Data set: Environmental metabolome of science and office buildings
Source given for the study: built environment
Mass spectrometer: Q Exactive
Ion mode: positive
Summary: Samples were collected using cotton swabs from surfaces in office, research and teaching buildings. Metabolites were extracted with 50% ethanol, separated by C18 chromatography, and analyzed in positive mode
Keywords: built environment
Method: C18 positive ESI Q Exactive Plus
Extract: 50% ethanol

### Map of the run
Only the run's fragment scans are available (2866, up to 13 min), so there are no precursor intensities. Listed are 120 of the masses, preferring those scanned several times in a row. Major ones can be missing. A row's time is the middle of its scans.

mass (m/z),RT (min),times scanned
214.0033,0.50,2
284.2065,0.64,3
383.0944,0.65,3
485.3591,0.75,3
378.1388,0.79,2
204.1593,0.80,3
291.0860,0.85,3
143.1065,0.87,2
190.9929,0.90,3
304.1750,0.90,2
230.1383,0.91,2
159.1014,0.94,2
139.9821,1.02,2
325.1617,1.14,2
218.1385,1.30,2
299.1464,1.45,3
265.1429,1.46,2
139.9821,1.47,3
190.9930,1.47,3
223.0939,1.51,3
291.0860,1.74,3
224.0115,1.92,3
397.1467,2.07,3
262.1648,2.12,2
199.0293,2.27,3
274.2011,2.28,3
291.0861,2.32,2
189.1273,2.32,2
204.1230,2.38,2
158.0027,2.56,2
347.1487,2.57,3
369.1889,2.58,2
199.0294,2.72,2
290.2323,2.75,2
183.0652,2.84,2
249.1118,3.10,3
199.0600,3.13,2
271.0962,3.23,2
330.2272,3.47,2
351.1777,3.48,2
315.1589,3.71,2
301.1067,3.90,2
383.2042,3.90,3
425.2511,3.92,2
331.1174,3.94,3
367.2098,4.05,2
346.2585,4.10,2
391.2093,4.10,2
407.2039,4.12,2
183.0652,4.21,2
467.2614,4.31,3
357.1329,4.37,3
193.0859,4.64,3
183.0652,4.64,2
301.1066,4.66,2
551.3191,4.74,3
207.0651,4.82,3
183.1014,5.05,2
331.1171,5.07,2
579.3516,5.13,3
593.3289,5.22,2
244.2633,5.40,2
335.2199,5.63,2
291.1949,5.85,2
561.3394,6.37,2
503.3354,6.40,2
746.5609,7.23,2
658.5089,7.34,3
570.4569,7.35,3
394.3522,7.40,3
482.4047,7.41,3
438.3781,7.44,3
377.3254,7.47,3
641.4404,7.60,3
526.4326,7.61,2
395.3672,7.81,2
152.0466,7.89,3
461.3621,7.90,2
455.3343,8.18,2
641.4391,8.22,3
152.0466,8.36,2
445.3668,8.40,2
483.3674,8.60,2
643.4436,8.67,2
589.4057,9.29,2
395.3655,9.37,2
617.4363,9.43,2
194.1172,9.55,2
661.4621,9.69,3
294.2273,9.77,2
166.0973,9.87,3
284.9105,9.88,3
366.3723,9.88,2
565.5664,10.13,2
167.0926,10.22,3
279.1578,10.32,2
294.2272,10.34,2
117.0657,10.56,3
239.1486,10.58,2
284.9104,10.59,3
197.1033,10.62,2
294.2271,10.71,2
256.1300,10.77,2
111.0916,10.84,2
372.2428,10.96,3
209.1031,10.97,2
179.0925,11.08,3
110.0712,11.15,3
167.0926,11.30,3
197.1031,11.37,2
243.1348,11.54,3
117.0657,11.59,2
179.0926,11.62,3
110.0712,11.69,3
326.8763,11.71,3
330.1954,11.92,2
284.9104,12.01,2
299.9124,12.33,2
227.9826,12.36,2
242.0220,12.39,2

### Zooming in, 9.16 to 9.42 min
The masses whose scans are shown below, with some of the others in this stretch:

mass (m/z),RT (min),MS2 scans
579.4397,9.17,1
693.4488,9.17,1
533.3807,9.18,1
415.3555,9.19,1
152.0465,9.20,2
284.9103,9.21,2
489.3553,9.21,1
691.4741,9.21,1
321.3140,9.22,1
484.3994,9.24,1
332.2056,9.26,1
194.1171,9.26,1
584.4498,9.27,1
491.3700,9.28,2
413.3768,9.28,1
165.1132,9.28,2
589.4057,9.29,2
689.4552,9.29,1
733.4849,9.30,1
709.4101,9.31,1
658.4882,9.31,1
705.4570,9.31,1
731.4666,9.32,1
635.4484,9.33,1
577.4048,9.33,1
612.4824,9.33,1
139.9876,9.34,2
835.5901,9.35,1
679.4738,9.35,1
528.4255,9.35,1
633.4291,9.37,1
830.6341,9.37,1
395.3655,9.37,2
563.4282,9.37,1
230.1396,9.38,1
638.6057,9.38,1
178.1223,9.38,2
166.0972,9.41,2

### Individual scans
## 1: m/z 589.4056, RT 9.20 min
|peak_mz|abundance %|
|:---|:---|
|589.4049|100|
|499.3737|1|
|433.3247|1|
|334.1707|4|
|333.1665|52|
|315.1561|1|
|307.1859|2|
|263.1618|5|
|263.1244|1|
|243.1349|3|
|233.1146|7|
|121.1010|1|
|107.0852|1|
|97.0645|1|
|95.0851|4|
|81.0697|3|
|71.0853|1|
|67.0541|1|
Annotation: Tentative composition C33H58NaO7+. This scan alone may not settle the call. Confidence 0.61.
Fragment ions: 81.0697 C6H9+; 95.0851 C7H11+; 233.1146 C12H18NaO3+; 243.1349 C14H20NaO2+; 263.1618 C14H24NaO3+; 333.1665 C17H26NaO5+; 589.4049 precursor

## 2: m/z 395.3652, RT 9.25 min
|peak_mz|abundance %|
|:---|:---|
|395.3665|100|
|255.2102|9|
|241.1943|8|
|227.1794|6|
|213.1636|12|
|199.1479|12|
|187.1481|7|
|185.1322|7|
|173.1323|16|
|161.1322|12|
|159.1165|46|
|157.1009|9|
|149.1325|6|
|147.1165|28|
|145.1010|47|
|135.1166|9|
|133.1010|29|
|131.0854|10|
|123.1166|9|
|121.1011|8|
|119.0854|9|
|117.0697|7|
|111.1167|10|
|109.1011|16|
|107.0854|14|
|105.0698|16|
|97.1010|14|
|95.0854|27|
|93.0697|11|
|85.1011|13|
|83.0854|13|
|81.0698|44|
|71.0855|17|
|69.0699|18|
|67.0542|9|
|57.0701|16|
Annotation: Ion C29H47+, likely [M+H-2H2O]+ of C29H50O2; structure open. Confidence 0.86. Likely class: Steroids and steroid derivatives.
Fragment ions: 57.0701 C4H9+; 67.0542 C5H7+; 69.0699 C5H9+; 71.0855 C5H11+; 81.0698 C6H9+; 83.0854 C6H11+; 85.1011 C6H13+; 93.0697 C7H9+; 95.0854 C7H11+; 97.1010 C7H13+; 105.0698 C8H9+; 107.0854 C8H11+; 109.1011 C8H13+; 111.1167 C8H15+; 117.0697 C9H9+; 119.0854 C9H11+; 123.1166 C9H15+; 131.0854 C10H11+; 133.1010 C10H13+; 135.1166 C10H15+; 145.1010 C11H13+; 147.1165 C11H15+; 149.1325 C11H17+; 157.1009 C12H13+; 159.1165 C12H15+; 161.1322 C12H17+; 173.1323 C13H17+; 185.1322 C14H17+; 187.1481 C14H19+; 199.1479 C15H19+; 213.1636 C16H21+; 227.1794 C17H23+; 241.1943 C18H25+; 255.2102 C19H27+; 395.3665 precursor

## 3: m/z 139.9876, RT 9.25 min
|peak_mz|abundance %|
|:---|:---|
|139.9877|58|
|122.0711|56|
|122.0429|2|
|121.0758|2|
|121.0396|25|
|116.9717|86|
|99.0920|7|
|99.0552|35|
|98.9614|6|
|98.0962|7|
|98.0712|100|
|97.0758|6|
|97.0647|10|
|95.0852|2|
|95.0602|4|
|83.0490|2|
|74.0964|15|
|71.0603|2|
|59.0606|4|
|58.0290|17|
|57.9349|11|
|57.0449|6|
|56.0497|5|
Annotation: No confident match or formula.

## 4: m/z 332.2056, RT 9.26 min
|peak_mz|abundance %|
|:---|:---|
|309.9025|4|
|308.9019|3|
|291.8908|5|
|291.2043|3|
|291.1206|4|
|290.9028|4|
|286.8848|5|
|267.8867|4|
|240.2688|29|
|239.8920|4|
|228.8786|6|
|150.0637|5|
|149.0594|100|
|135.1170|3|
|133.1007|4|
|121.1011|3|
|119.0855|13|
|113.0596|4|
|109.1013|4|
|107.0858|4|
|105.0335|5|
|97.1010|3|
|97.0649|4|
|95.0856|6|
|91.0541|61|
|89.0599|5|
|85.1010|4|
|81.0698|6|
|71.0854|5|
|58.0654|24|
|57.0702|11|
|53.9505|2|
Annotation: By mass alone: 119.0855 C9H11+, 95.0856 C7H11+, 91.0541 C7H7+, 81.0698 C6H9+, 71.0854 C5H11+, 58.0654 C3H8N+, 57.0702 C4H9+.

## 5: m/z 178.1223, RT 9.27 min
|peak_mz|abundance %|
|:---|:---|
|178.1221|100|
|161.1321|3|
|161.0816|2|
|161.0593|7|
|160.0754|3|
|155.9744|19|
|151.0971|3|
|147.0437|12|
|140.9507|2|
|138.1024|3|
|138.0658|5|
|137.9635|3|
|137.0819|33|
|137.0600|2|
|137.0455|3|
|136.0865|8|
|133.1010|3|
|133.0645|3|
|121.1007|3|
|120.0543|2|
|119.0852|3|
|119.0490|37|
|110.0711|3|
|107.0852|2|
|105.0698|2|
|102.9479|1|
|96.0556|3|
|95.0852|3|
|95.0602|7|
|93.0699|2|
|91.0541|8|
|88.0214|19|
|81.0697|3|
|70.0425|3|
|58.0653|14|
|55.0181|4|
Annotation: Ion C11H16NO+, likely [M]+ of C11H16NO; structure open.

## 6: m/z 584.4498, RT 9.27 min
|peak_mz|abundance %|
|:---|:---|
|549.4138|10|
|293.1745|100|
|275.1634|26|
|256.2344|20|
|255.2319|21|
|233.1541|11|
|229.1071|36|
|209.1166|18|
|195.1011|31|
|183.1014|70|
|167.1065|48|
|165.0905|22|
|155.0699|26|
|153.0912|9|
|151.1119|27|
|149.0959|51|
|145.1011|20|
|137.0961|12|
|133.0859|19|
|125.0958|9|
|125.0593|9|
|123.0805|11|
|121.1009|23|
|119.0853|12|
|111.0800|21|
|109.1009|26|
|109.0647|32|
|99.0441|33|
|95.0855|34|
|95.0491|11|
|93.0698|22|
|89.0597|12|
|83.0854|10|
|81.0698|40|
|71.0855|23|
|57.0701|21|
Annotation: Tentative composition C33H62NO7+. Confidence 0.58.
Fragment ions: 57.0701 C4H9+; 71.0855 C5H11+; 81.0698 C6H9+; 83.0854 C6H11+; 93.0698 C7H9+; 95.0491 C6H7O+; 95.0855 C7H11+; 99.0441 C5H7O2+; 109.0647 C7H9O+; 109.1009 C8H13+; 111.0800 C7H11O+; 119.0853 C9H11+; 123.0805 C8H11O+; 125.0593 C7H9O2+; 137.0961 C9H13O+; 145.1011 C11H13+; 149.0959 C10H13O+; 151.1119 C10H15O+; 153.0912 C9H13O2+; 155.0699 C8H11O3+; 165.0905 C10H13O2+; 167.1065 C10H15O2+; 183.1014 C10H15O3+; 195.1011 C11H15O3+; 209.1166 C12H17O3+; 229.1071 C11H17O5+; 233.1541 C15H21O2+; 255.2319 C16H31O2+; 275.1634 C17H23O3+; 293.1745 C17H25O4+; 549.4138 C33H57O6+ (H2O + NH3 lost)

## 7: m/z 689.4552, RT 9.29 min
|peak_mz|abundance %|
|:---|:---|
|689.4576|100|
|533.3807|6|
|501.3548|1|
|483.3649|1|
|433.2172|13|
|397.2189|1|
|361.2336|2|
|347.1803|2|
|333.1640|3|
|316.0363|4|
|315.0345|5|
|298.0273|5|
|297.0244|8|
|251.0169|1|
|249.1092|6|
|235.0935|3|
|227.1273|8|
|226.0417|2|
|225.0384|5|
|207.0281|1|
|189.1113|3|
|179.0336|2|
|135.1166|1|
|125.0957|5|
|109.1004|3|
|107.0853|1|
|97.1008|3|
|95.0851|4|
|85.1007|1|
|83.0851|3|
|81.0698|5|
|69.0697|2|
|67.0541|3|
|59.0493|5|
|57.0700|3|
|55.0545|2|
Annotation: By mass alone: 135.1166 C10H15+, 107.0853 C8H11+, 97.1008 C7H13+, 95.0851 C7H11+, 85.1007 C6H13+, 83.0851 C6H11+, 81.0698 C6H9+, 69.0697 C5H9+, 67.0541 C5H7+, 59.0493 C3H7O+, 57.0700 C4H9+, 55.0545 C4H7+.

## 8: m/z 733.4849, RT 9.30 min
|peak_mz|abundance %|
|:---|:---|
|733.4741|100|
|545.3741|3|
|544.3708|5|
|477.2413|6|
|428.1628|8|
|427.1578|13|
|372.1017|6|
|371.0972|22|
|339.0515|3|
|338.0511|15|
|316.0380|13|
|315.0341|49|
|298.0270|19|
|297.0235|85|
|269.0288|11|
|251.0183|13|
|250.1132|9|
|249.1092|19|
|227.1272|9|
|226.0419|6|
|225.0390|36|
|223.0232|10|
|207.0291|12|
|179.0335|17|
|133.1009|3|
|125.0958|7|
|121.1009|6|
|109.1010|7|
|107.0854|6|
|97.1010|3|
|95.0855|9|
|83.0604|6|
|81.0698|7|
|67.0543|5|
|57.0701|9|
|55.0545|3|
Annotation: Tentative composition C37H74KO11+. Another ion of the same compound would help confirm this.

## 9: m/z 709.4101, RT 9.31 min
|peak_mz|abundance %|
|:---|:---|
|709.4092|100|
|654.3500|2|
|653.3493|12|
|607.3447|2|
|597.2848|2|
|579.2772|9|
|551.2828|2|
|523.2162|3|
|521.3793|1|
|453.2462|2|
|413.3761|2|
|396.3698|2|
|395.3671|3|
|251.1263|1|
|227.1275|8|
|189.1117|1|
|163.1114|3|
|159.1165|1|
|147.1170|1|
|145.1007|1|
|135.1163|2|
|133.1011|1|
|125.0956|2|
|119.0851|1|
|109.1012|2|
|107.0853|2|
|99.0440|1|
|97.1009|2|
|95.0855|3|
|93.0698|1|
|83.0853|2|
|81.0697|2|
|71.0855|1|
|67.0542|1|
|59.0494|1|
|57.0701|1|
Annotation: Mass differences fit C4H8 to 653.3493. By mass alone: 163.1114 C11H15O+, 159.1165 C12H15+, 147.1170 C11H15+, 145.1007 C11H13+, 135.1163 C10H15+, 133.1011 C10H13+, 119.0851 C9H11+, 109.1012 C8H13+, 107.0853 C8H11+, 99.0440 C5H7O2+, 97.1009 C7H13+, 95.0855 C7H11+, 93.0698 C7H9+, 83.0853 C6H11+, 81.0697 C6H9+, 71.0855 C5H11+, 67.0542 C5H7+, 59.0494 C3H7O+, 57.0701 C4H9+.

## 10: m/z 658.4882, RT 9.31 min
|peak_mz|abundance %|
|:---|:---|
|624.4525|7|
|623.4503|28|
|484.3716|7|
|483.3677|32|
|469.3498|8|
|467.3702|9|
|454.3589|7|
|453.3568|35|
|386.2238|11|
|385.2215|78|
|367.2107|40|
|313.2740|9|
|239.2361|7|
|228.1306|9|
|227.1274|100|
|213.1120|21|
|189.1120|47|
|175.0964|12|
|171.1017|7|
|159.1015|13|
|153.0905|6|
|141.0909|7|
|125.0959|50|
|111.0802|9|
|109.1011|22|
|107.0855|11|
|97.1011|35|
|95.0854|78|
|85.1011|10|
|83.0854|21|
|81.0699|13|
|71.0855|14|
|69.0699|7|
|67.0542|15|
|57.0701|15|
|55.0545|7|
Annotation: Tentative composition C36H68NO9+.
Fragment ions: 55.0545 C4H7+; 57.0701 C4H9+; 67.0542 C5H7+; 69.0699 C5H9+; 71.0855 C5H11+; 81.0699 C6H9+; 83.0854 C6H11+; 85.1011 C6H13+; 95.0854 C7H11+; 97.1011 C7H13+; 107.0855 C8H11+; 109.1011 C8H13+; 111.0802 C7H11O+; 141.0909 C8H13O2+; 153.0905 C9H13O2+; 159.1015 C8H15O3+; 171.1017 C9H15O3+; 175.0964 C8H15O4+; 189.1120 C9H17O4+; 213.1120 C11H17O4+; 227.1274 C12H19O4+; 239.2361 C16H31O+; 313.2740 C19H37O3+; 385.2215 C20H33O7+; 453.3568 C27H49O5+; 483.3677 C28H51O6+; 623.4503 C36H63O8+ (H2O + NH3 lost)

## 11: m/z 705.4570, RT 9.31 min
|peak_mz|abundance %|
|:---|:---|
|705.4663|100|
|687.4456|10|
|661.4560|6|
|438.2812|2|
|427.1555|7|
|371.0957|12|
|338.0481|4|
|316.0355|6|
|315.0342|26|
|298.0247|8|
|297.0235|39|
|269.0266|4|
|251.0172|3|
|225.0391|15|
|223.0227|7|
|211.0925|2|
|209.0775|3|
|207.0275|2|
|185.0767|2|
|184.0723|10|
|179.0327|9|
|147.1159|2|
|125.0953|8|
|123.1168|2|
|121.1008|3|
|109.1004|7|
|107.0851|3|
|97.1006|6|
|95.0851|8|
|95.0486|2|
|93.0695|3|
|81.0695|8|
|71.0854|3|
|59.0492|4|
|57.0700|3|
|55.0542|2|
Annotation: Mass differences fit H2O to 687.4456. By mass alone: 123.1168 C9H15+, 107.0851 C8H11+, 97.1006 C7H13+, 95.0851 C7H11+, 93.0695 C7H9+, 81.0695 C6H9+, 71.0854 C5H11+, 59.0492 C3H7O+, 57.0700 C4H9+, 55.0542 C4H7+.

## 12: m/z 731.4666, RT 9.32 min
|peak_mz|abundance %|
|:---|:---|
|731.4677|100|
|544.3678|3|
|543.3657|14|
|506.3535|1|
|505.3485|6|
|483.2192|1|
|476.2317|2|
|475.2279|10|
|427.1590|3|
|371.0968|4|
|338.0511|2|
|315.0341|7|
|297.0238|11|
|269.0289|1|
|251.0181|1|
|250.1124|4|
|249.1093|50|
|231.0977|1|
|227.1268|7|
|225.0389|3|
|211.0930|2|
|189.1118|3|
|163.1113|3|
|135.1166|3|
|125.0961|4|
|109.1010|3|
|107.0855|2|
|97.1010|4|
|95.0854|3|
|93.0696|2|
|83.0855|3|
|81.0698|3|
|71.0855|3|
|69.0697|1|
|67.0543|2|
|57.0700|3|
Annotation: Tentative composition C40H68NaO10+. Another ion of the same compound would help confirm this. Confidence 0.61.
Fragment ions: 57.0700 C4H9+; 67.0543 C5H7+; 71.0855 C5H11+; 81.0698 C6H9+; 83.0855 C6H11+; 95.0854 C7H11+; 97.1010 C7H13+; 107.0855 C8H11+; 109.1010 C8H13+; 135.1166 C10H15+; 163.1113 C11H15O+; 189.1118 C9H17O4+; 211.0930 C9H16NaO4+; 225.0389 C10H9O6+; 227.1268 C12H19O4+; 249.1093 C12H18NaO4+; 297.0238 C12H9O9+; 315.0341 C12H11O10+; 371.0968 C16H19O10+; 427.1590 C20H27O10+; 505.3485 C28H50NaO6+; 731.4677 precursor

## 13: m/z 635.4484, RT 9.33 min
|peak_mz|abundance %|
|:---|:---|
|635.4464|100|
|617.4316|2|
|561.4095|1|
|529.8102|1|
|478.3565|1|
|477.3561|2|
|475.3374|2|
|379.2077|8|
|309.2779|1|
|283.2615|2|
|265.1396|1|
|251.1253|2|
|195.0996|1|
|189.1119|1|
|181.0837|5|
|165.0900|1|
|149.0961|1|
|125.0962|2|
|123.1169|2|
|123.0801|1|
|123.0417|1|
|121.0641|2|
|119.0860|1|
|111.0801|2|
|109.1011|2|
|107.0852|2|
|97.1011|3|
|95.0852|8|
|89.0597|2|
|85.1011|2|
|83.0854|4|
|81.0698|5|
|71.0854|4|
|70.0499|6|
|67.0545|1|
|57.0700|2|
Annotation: Ion C35H64NaO8+, likely [M+Na]+ of C35H64O8; structure open. Confidence 0.89.
Fragment ions: 57.0700 C4H9+; 67.0545 C5H7+; 71.0854 C5H11+; 81.0698 C6H9+; 83.0854 C6H11+; 85.1011 C6H13+; 95.0852 C7H11+; 97.1011 C7H13+; 107.0852 C8H11+; 109.1011 C8H13+; 111.0801 C7H11O+; 119.0860 C9H11+; 121.0641 C8H9O+; 123.0417 C5H8NaO2+; 123.0801 C8H11O+; 123.1169 C9H15+; 149.0961 C10H13O+; 165.0900 C10H13O2+; 181.0837 C8H14NaO3+; 189.1119 C9H17O4+; 195.0996 C9H16NaO3+; 251.1253 C12H20NaO4+; 309.2779 C20H37O2+; 379.2077 C19H32NaO6+; 475.3374 C27H48NaO5+; 635.4464 precursor

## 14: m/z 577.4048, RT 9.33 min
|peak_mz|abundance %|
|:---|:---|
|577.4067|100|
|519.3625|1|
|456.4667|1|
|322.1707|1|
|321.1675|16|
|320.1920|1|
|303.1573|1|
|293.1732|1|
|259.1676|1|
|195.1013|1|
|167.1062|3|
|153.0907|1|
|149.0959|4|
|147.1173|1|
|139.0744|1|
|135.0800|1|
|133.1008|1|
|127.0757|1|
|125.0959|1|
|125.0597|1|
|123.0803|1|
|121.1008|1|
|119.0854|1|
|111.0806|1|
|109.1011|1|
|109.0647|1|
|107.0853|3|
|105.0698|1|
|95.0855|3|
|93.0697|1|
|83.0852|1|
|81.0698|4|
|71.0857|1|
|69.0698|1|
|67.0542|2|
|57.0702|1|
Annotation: Tentative composition C32H58NaO7+. Confidence 0.56.
Fragment ions: 57.0702 C4H9+; 67.0542 C5H7+; 69.0698 C5H9+; 71.0857 C5H11+; 81.0698 C6H9+; 83.0852 C6H11+; 93.0697 C7H9+; 95.0855 C7H11+; 105.0698 C8H9+; 107.0853 C8H11+; 109.0647 C7H9O+; 109.1011 C8H13+; 111.0806 C7H11O+; 119.0854 C9H11+; 123.0803 C8H11O+; 125.0597 C7H9O2+; 127.0757 C7H11O2+; 133.1008 C10H13+; 135.0800 C9H11O+; 139.0744 C8H11O2+; 147.1173 C11H15+; 149.0959 C10H13O+; 153.0907 C9H13O2+; 167.1062 C10H15O2+; 195.1013 C11H15O3+; 303.1573 C16H24NaO4+; 321.1675 C16H26NaO5+; 577.4067 precursor

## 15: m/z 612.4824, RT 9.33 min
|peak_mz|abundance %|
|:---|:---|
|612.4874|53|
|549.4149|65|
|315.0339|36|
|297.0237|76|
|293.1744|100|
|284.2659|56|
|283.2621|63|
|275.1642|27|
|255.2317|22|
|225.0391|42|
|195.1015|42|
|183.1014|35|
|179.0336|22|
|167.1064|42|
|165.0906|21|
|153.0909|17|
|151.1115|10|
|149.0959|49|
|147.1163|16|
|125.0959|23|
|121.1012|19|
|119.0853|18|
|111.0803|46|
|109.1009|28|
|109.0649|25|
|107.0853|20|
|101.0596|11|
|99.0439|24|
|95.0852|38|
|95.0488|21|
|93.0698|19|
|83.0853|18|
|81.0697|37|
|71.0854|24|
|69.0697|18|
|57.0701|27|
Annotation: By mass alone: 153.0909 C9H13O2+, 151.1115 C10H15O+, 149.0959 C10H13O+, 147.1163 C11H15+, 119.0853 C9H11+, 111.0803 C7H11O+, 109.1009 C8H13+, 109.0649 C7H9O+, 107.0853 C8H11+, 101.0596 C5H9O2+, 99.0439 C5H7O2+, 95.0852 C7H11+, 95.0488 C6H7O+, 93.0698 C7H9+, 83.0853 C6H11+, 81.0697 C6H9+, 71.0854 C5H11+, 69.0697 C5H9+, 57.0701 C4H9+.

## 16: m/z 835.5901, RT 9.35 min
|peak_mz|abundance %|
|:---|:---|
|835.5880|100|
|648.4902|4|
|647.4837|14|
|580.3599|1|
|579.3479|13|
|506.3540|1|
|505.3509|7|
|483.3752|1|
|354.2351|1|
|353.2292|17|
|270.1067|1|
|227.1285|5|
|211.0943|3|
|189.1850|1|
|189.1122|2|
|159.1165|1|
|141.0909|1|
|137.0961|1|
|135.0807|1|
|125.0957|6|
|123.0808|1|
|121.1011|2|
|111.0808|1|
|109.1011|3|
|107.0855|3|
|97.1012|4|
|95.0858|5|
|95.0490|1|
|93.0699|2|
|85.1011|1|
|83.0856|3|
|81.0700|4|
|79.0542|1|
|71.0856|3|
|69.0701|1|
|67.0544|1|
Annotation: Ion C46H84NaO11+, likely [M+Na]+ of C46H84O11; structure open. Another ion of the same compound would help confirm this. Confidence 0.75.
Fragment ions: 67.0544 C5H7+; 69.0701 C5H9+; 71.0856 C5H11+; 79.0542 C6H7+; 81.0700 C6H9+; 83.0856 C6H11+; 85.1011 C6H13+; 93.0699 C7H9+; 95.0490 C6H7O+; 95.0858 C7H11+; 97.1012 C7H13+; 107.0855 C8H11+; 109.1011 C8H13+; 111.0808 C7H11O+; 123.0808 C8H11O+; 135.0807 C9H11O+; 137.0961 C9H13O+; 141.0909 C8H13O2+; 159.1165 C12H15+; 189.1122 C9H17O4+; 189.1850 C11H25O2+; 211.0943 C9H16NaO4+; 227.1285 C12H19O4+; 353.2292 C18H34NaO5+; 579.3479 C30H52NaO9+; 647.4837 C37H68NaO7+; 835.5880 precursor

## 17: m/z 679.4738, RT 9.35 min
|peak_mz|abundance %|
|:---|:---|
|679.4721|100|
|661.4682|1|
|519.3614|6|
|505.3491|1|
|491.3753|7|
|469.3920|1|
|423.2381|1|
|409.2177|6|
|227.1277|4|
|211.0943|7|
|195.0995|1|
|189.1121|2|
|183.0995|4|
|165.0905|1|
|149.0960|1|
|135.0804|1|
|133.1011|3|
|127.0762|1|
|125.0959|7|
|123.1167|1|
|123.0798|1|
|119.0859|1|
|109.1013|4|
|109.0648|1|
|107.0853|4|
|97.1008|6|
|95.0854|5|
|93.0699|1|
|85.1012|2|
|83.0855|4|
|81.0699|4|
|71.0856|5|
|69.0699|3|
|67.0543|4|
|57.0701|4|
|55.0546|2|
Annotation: Tentative composition C37H68NaO9+.
Fragment ions: 55.0546 C4H7+; 57.0701 C4H9+; 67.0543 C5H7+; 69.0699 C5H9+; 71.0856 C5H11+; 81.0699 C6H9+; 83.0855 C6H11+; 85.1012 C6H13+; 93.0699 C7H9+; 95.0854 C7H11+; 97.1008 C7H13+; 107.0853 C8H11+; 109.0648 C7H9O+; 109.1013 C8H13+; 119.0859 C9H11+; 123.0798 C8H11O+; 123.1167 C9H15+; 127.0762 C7H11O2+; 133.1011 C10H13+; 135.0804 C9H11O+; 149.0960 C10H13O+; 165.0905 C10H13O2+; 183.0995 C8H16NaO3+; 189.1121 C9H17O4+; 195.0995 C9H16NaO3+; 211.0943 C9H16NaO4+; 227.1277 C12H19O4+; 409.2177 C20H34NaO7+; 505.3491 C28H50NaO6+; 679.4721 precursor

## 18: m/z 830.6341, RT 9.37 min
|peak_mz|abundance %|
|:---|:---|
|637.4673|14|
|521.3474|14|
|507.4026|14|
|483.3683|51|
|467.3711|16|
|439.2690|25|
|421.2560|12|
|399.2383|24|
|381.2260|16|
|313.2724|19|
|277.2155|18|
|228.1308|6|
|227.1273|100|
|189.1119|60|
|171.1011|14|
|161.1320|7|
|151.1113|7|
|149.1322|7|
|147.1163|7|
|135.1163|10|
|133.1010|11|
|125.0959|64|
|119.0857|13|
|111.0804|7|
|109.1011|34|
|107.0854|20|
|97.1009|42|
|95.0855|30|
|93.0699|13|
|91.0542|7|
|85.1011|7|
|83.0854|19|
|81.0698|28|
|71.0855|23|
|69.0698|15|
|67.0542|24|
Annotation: Elutes with scan 16, and the two masses fit one molecule, C46H84O11, as [M+Na]+ there and [M+NH4]+ here. The ion is then C46H88NO11+.
Fragment ions: 67.0542 C5H7+; 69.0698 C5H9+; 71.0855 C5H11+; 81.0698 C6H9+; 83.0854 C6H11+; 85.1011 C6H13+; 91.0542 C7H7+; 93.0699 C7H9+; 95.0855 C7H11+; 97.1009 C7H13+; 107.0854 C8H11+; 109.1011 C8H13+; 111.0804 C7H11O+; 119.0857 C9H11+; 133.1010 C10H13+; 135.1163 C10H15+; 147.1163 C11H15+; 149.1322 C11H17+; 151.1113 C10H15O+; 161.1320 C12H17+; 171.1011 C9H15O3+; 189.1119 C9H17O4+; 227.1273 C12H19O4+; 277.2155 C18H29O2+; 313.2724 C19H37O3+; 381.2260 C21H33O6+; 399.2383 C21H35O7+; 439.2690 C24H39O7+; 467.3711 C28H51O5+; 483.3683 C28H51O6+; 507.4026 C31H55O5+

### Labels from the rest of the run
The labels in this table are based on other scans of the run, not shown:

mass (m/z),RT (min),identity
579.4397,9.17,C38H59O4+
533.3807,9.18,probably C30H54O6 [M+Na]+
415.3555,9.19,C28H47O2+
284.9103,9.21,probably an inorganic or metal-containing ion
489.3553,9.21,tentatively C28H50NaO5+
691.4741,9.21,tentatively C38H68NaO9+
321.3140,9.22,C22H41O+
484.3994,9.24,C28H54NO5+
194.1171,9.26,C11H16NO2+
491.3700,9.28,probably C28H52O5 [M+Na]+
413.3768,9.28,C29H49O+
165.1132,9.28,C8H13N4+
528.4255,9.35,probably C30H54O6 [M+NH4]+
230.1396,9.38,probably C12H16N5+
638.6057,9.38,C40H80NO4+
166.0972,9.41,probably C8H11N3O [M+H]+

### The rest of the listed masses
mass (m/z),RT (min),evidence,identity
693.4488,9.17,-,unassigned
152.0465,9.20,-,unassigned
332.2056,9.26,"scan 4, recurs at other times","unassigned (perhaps background, or a peak's tail)"
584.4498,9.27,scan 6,tentatively C33H62NO7+
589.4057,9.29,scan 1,tentatively C33H58NaO7+
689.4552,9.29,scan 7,unassigned
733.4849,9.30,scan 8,tentatively C37H74KO11+
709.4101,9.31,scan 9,unassigned
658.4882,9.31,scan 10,tentatively C36H68NO9+
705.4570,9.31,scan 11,unassigned
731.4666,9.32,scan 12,tentatively C40H68NaO10+
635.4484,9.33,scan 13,probably C35H64O8 [M+Na]+
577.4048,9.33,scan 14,tentatively C32H58NaO7+
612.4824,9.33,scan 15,unassigned
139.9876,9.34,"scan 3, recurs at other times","unassigned (perhaps background, or a peak's tail)"
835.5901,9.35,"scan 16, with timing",probably [M+Na]+ of the molecule that gives 830.6341 (C46H84O11)
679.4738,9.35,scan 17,tentatively C37H68NaO9+
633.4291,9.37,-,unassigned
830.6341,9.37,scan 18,probably C46H84O11 [M+NH4]+
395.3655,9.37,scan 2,probably C29H50O2 [M+H-2H2O]+
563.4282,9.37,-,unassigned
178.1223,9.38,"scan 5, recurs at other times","probably C11H16NO [M]+ (perhaps background, or a peak's tail)"

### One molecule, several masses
- At 9.37 min, 2 masses probably come from one molecule, C46H84O11: 830.6341 [M+NH4]+ and 835.5901 [M+Na]+.